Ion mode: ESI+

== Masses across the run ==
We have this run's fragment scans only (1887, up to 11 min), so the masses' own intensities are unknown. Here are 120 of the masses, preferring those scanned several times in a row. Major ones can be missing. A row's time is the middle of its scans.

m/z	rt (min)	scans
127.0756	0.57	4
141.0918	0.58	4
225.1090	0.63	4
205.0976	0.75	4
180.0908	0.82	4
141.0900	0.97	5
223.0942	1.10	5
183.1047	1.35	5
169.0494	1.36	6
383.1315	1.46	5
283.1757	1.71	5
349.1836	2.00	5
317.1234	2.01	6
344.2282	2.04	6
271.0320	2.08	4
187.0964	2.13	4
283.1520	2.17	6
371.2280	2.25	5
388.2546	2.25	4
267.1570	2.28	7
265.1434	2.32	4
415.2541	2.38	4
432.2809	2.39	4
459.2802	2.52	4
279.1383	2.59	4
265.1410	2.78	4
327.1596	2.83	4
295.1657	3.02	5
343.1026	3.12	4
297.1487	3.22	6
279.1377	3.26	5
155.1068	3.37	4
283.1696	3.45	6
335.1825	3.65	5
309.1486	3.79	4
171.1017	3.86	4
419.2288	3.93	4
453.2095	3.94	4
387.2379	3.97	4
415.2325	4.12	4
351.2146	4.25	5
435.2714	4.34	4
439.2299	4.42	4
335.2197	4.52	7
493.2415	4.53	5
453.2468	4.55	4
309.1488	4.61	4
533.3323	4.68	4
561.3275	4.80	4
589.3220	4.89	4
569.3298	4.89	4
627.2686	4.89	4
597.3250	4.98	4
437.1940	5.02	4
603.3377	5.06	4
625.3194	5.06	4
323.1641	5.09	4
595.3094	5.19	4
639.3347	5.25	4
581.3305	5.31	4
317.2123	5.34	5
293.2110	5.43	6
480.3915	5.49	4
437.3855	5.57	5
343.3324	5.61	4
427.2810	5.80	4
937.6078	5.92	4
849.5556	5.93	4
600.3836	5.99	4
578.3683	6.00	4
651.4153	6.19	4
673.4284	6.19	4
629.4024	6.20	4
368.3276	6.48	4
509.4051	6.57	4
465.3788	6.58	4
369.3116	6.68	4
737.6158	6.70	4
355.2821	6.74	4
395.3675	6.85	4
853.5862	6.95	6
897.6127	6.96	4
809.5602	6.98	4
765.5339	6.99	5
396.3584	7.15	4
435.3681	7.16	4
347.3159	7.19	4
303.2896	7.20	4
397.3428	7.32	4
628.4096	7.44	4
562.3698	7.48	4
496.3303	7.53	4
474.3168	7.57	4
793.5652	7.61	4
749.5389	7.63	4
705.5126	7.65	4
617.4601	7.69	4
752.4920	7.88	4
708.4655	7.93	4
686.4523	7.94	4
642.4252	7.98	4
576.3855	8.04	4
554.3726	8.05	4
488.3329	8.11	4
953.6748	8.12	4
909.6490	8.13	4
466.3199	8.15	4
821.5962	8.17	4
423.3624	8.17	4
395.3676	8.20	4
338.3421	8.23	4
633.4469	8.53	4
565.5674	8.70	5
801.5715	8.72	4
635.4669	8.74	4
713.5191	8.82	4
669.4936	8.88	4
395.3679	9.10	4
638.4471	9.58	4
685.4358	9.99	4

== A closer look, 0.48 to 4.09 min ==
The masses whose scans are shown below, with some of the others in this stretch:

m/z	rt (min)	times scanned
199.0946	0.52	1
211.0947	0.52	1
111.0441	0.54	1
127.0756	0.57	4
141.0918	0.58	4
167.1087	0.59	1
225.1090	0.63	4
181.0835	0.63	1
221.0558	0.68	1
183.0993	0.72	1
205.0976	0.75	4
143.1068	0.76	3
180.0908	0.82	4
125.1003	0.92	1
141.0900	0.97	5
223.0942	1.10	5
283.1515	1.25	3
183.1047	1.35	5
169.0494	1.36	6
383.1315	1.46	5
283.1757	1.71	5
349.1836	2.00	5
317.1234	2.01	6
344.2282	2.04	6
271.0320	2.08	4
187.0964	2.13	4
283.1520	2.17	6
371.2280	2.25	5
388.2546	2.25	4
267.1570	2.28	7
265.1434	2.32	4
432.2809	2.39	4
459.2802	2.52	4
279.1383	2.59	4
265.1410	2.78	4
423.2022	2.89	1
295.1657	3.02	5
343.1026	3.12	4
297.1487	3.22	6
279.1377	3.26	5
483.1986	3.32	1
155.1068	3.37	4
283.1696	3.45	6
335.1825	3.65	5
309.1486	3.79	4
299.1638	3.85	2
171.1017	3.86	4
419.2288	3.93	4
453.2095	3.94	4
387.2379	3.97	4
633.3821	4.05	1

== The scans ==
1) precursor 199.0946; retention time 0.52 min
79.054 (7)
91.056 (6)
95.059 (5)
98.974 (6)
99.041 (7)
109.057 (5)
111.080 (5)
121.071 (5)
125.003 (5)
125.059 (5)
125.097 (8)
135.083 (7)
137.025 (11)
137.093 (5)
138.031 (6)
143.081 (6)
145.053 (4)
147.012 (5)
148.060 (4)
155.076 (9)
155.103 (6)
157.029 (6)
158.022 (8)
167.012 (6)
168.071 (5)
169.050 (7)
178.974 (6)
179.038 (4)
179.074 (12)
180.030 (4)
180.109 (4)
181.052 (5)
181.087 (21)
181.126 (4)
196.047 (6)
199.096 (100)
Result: Ion formula probably C8H16NaO4+. A better scan would help confirm this.

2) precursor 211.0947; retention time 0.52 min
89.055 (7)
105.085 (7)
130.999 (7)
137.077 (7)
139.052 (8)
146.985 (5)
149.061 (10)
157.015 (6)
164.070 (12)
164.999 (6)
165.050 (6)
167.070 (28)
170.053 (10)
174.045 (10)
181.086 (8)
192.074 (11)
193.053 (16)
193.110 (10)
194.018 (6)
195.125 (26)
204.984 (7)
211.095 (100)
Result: Ion formula probably C9H16NaO4+. A better scan would help confirm this.

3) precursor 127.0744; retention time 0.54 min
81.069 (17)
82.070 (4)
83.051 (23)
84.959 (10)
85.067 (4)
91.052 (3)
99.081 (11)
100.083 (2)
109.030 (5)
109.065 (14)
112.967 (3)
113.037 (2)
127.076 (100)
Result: Mass differences fit H2O to 109.065, 2 H2O to 91.052, CH2O2 to 81.069. C7H11O2+; most likely C7H10O2 as [M+H]+. No structure assigned.

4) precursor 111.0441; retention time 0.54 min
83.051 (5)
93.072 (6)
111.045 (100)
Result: Ion formula probably C6H7O2+. A better scan would help confirm this.

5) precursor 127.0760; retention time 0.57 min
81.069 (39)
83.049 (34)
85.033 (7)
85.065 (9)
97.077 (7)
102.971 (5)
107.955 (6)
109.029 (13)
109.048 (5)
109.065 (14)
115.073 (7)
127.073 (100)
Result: Mass differences fit H2O to 109.065, C2H2O to 85.065. Low-mass fragments fit 109.065 C7H9O+, 85.065 C5H9O+.

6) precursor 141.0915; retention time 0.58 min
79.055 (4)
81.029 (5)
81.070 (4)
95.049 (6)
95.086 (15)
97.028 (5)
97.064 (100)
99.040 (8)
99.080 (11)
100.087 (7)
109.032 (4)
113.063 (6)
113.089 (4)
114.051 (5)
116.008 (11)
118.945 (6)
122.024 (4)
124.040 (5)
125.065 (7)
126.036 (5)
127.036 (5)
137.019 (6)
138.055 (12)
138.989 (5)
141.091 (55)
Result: Mass differences fit CH2O2 to 95.086. The ion is C8H13O2+. A better scan would help confirm this.

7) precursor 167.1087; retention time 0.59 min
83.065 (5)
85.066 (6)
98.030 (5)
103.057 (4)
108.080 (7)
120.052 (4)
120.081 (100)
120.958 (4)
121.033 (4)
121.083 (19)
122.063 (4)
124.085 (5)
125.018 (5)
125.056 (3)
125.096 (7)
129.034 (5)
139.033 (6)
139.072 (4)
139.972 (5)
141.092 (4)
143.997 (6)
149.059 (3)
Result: Unknown.

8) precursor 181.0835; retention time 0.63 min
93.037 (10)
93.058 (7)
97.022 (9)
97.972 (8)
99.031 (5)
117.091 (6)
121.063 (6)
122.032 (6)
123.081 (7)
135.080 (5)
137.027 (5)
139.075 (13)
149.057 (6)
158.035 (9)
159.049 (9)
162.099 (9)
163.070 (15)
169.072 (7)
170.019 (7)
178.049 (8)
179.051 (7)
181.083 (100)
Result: Mass differences fit CH4O to 149.057, C2H4O2 to 121.063. The ion is C8H14NaO3+. Another ion of the same compound would help confirm this.

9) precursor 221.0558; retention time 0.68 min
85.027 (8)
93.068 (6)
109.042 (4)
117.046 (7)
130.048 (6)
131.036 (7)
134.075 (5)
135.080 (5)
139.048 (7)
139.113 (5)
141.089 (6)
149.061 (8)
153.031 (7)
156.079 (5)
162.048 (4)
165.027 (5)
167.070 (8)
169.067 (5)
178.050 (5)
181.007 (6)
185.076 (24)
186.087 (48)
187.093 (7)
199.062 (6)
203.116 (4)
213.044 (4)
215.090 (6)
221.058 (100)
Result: Mass differences fit HNCO to 178.050, HPO3 to 141.089.

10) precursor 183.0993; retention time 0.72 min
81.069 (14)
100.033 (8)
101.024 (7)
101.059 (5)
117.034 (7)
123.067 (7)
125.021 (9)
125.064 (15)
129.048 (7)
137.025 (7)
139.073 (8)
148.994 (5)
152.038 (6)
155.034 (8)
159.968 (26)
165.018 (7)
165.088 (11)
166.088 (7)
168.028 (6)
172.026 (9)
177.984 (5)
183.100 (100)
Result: Likely inorganic or metal-containing ion. A better scan would help confirm this.

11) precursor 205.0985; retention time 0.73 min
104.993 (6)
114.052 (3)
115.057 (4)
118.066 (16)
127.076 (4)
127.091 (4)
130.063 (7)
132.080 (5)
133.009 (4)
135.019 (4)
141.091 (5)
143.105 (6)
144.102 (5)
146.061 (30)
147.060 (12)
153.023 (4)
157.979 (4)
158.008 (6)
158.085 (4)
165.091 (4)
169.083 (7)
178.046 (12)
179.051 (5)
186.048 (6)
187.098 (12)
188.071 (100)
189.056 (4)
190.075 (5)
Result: Mass differences fit NH3 to 188.071. Low-mass fragments fit 141.091 C8H13O2+, 118.066 C8H8N+.

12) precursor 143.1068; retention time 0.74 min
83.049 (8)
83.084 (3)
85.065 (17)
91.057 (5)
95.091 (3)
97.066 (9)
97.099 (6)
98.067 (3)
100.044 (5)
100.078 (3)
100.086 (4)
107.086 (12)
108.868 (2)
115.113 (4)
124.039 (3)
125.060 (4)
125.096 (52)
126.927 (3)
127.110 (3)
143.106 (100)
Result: Mass differences fit H2O to 125.096, 2 H2O to 107.086, C2H6O to 97.066. C8H15O2+; most likely C8H14O2 as [M+H]+. No structure assigned. A better scan would help confirm this.
Candidates for C8H14O2 [M+H]+, with the chance of each:
  0.22 CCCC1CCCC(=O)O1
  0.10 gamma-Octanolactone, CCCCC1CCC(=O)O1
  0.03 3,4-diethyloxolan-2-one, CCC1COC(=O)C1CC
  0.65 not listed

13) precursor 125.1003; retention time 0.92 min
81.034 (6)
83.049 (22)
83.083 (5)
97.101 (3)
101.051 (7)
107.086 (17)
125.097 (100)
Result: No confident match or formula.

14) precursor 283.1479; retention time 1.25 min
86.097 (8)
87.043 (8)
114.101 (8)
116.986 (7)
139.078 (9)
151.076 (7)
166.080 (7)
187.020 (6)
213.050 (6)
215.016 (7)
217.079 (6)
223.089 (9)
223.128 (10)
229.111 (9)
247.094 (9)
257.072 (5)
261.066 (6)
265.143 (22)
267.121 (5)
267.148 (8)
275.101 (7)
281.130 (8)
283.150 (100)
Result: Low-mass fragments fit 151.076 C9H11O2+, 87.043 C4H7O2+.

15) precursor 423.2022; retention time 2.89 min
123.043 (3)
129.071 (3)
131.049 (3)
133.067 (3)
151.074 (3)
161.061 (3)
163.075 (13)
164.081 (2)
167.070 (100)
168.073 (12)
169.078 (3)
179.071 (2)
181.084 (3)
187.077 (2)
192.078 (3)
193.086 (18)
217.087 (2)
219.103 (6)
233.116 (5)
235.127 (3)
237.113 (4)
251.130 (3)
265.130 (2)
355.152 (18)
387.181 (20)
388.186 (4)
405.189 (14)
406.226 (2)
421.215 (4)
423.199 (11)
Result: Mass differences fit 2 H2O to 387.181. Tentatively 5,5'-Dimethoxysecoisolariciresinol, COc1cc(CC(CO)C(CO)Cc2cc(OC)c(O)c(OC)c2)cc(OC)c1O (C22H30O8, [M+H]+).
Candidates for C22H30O8 [M+H]+, with the chance of each:
  0.56 5,5'-Dimethoxysecoisolariciresinol, COc1cc(CC(CO)C(CO)Cc2cc(OC)c(O)c(OC)c2)cc(OC)c1O
  0.44 not listed

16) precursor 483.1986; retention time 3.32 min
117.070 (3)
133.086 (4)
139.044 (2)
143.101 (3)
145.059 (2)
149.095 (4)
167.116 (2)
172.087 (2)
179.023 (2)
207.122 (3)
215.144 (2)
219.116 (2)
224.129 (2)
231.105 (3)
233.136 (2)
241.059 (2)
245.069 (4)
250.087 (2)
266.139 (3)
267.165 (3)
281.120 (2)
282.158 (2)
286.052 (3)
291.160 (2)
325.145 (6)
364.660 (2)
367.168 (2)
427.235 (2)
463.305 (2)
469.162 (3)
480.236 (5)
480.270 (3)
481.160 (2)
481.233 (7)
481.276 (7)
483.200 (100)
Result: Ion formula probably C25H32NaO8+. Another ion of the same compound would help confirm this.

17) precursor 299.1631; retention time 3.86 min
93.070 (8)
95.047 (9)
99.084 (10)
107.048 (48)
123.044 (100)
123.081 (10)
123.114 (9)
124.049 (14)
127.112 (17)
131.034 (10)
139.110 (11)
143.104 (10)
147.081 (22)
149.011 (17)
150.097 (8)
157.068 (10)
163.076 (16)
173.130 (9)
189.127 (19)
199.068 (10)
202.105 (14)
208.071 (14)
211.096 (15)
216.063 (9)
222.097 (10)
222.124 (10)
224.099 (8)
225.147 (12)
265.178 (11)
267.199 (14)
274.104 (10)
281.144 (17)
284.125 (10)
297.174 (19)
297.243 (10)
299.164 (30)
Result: Low-mass fragments fit 127.112 C8H15O+, 123.081 C8H11O+, 123.044 C7H7O2+, 93.070 C7H9+.

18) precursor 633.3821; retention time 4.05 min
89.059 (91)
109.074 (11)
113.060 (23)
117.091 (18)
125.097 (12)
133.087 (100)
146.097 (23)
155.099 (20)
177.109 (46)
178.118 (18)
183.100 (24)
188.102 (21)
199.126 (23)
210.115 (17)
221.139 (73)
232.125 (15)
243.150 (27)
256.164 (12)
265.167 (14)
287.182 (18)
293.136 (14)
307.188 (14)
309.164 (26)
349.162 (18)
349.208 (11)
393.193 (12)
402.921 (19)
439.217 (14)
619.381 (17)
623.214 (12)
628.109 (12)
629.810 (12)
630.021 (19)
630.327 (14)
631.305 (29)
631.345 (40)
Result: Low-mass fragments fit 146.097 C10H12N+, 133.087 C6H13O3+, 113.060 C6H9O2+, 89.059 C4H9O2+.

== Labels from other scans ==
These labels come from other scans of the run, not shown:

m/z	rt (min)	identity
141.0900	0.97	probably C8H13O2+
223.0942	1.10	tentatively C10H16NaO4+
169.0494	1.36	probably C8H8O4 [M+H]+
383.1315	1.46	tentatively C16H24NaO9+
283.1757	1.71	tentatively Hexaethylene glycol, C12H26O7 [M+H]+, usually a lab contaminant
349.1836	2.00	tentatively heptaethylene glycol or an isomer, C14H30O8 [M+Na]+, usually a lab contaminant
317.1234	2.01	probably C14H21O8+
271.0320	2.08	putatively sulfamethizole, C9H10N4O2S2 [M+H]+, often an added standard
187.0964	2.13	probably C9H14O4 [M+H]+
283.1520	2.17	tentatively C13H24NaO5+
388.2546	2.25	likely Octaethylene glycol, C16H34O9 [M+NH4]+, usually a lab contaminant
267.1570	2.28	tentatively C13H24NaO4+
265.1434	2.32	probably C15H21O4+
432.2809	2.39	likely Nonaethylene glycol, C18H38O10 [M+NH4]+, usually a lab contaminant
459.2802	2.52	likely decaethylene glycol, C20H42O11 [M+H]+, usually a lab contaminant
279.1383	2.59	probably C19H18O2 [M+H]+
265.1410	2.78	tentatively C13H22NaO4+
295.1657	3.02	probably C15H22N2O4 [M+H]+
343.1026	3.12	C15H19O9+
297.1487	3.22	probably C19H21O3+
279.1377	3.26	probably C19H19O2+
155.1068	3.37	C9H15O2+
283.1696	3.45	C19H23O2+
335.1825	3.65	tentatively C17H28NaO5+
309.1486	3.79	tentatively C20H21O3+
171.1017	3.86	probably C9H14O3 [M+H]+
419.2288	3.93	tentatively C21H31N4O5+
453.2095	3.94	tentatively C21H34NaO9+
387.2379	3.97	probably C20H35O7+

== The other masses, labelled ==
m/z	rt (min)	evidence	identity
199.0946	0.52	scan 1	tentatively C8H16NaO4+
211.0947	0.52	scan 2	tentatively C9H16NaO4+
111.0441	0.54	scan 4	tentatively C6H7O2+
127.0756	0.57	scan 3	probably C7H10O2 [M+H]+
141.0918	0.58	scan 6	probably C8H13O2+
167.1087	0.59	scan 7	no label
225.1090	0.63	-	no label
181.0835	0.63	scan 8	probably C8H14NaO3+
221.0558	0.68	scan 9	no label
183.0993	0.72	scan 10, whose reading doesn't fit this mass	no label
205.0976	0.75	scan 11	no label
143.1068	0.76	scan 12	probably C8H14O2 [M+H]+
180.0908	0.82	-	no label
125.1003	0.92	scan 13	no label
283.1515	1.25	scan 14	no label
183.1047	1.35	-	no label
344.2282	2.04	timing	probably [M+NH4]+ of the molecule that gives 349.1836 (tentatively heptaethylene glycol or an isomer), usually a lab contaminant
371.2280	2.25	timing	probably [M+H]+ of the molecule that gives 388.2546 (likely Octaethylene glycol), usually a lab contaminant
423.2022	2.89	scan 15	tentatively 5,5'-Dimethoxysecoisolariciresinol, C22H30O8 [M+H]+
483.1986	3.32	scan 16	tentatively C25H32NaO8+
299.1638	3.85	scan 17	no label
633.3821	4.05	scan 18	no label

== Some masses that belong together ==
- At 2.00 min, 2 masses probably come from one molecule, tentatively heptaethylene glycol or an isomer (C14H30O8), usually a lab contaminant: 349.1836 [M+Na]+ and 344.2282 [M+NH4]+.
- At 2.25 min, 2 masses probably come from one molecule, likely Octaethylene glycol (C16H34O9), usually a lab contaminant: 388.2546 [M+NH4]+ and 371.2280 [M+H]+.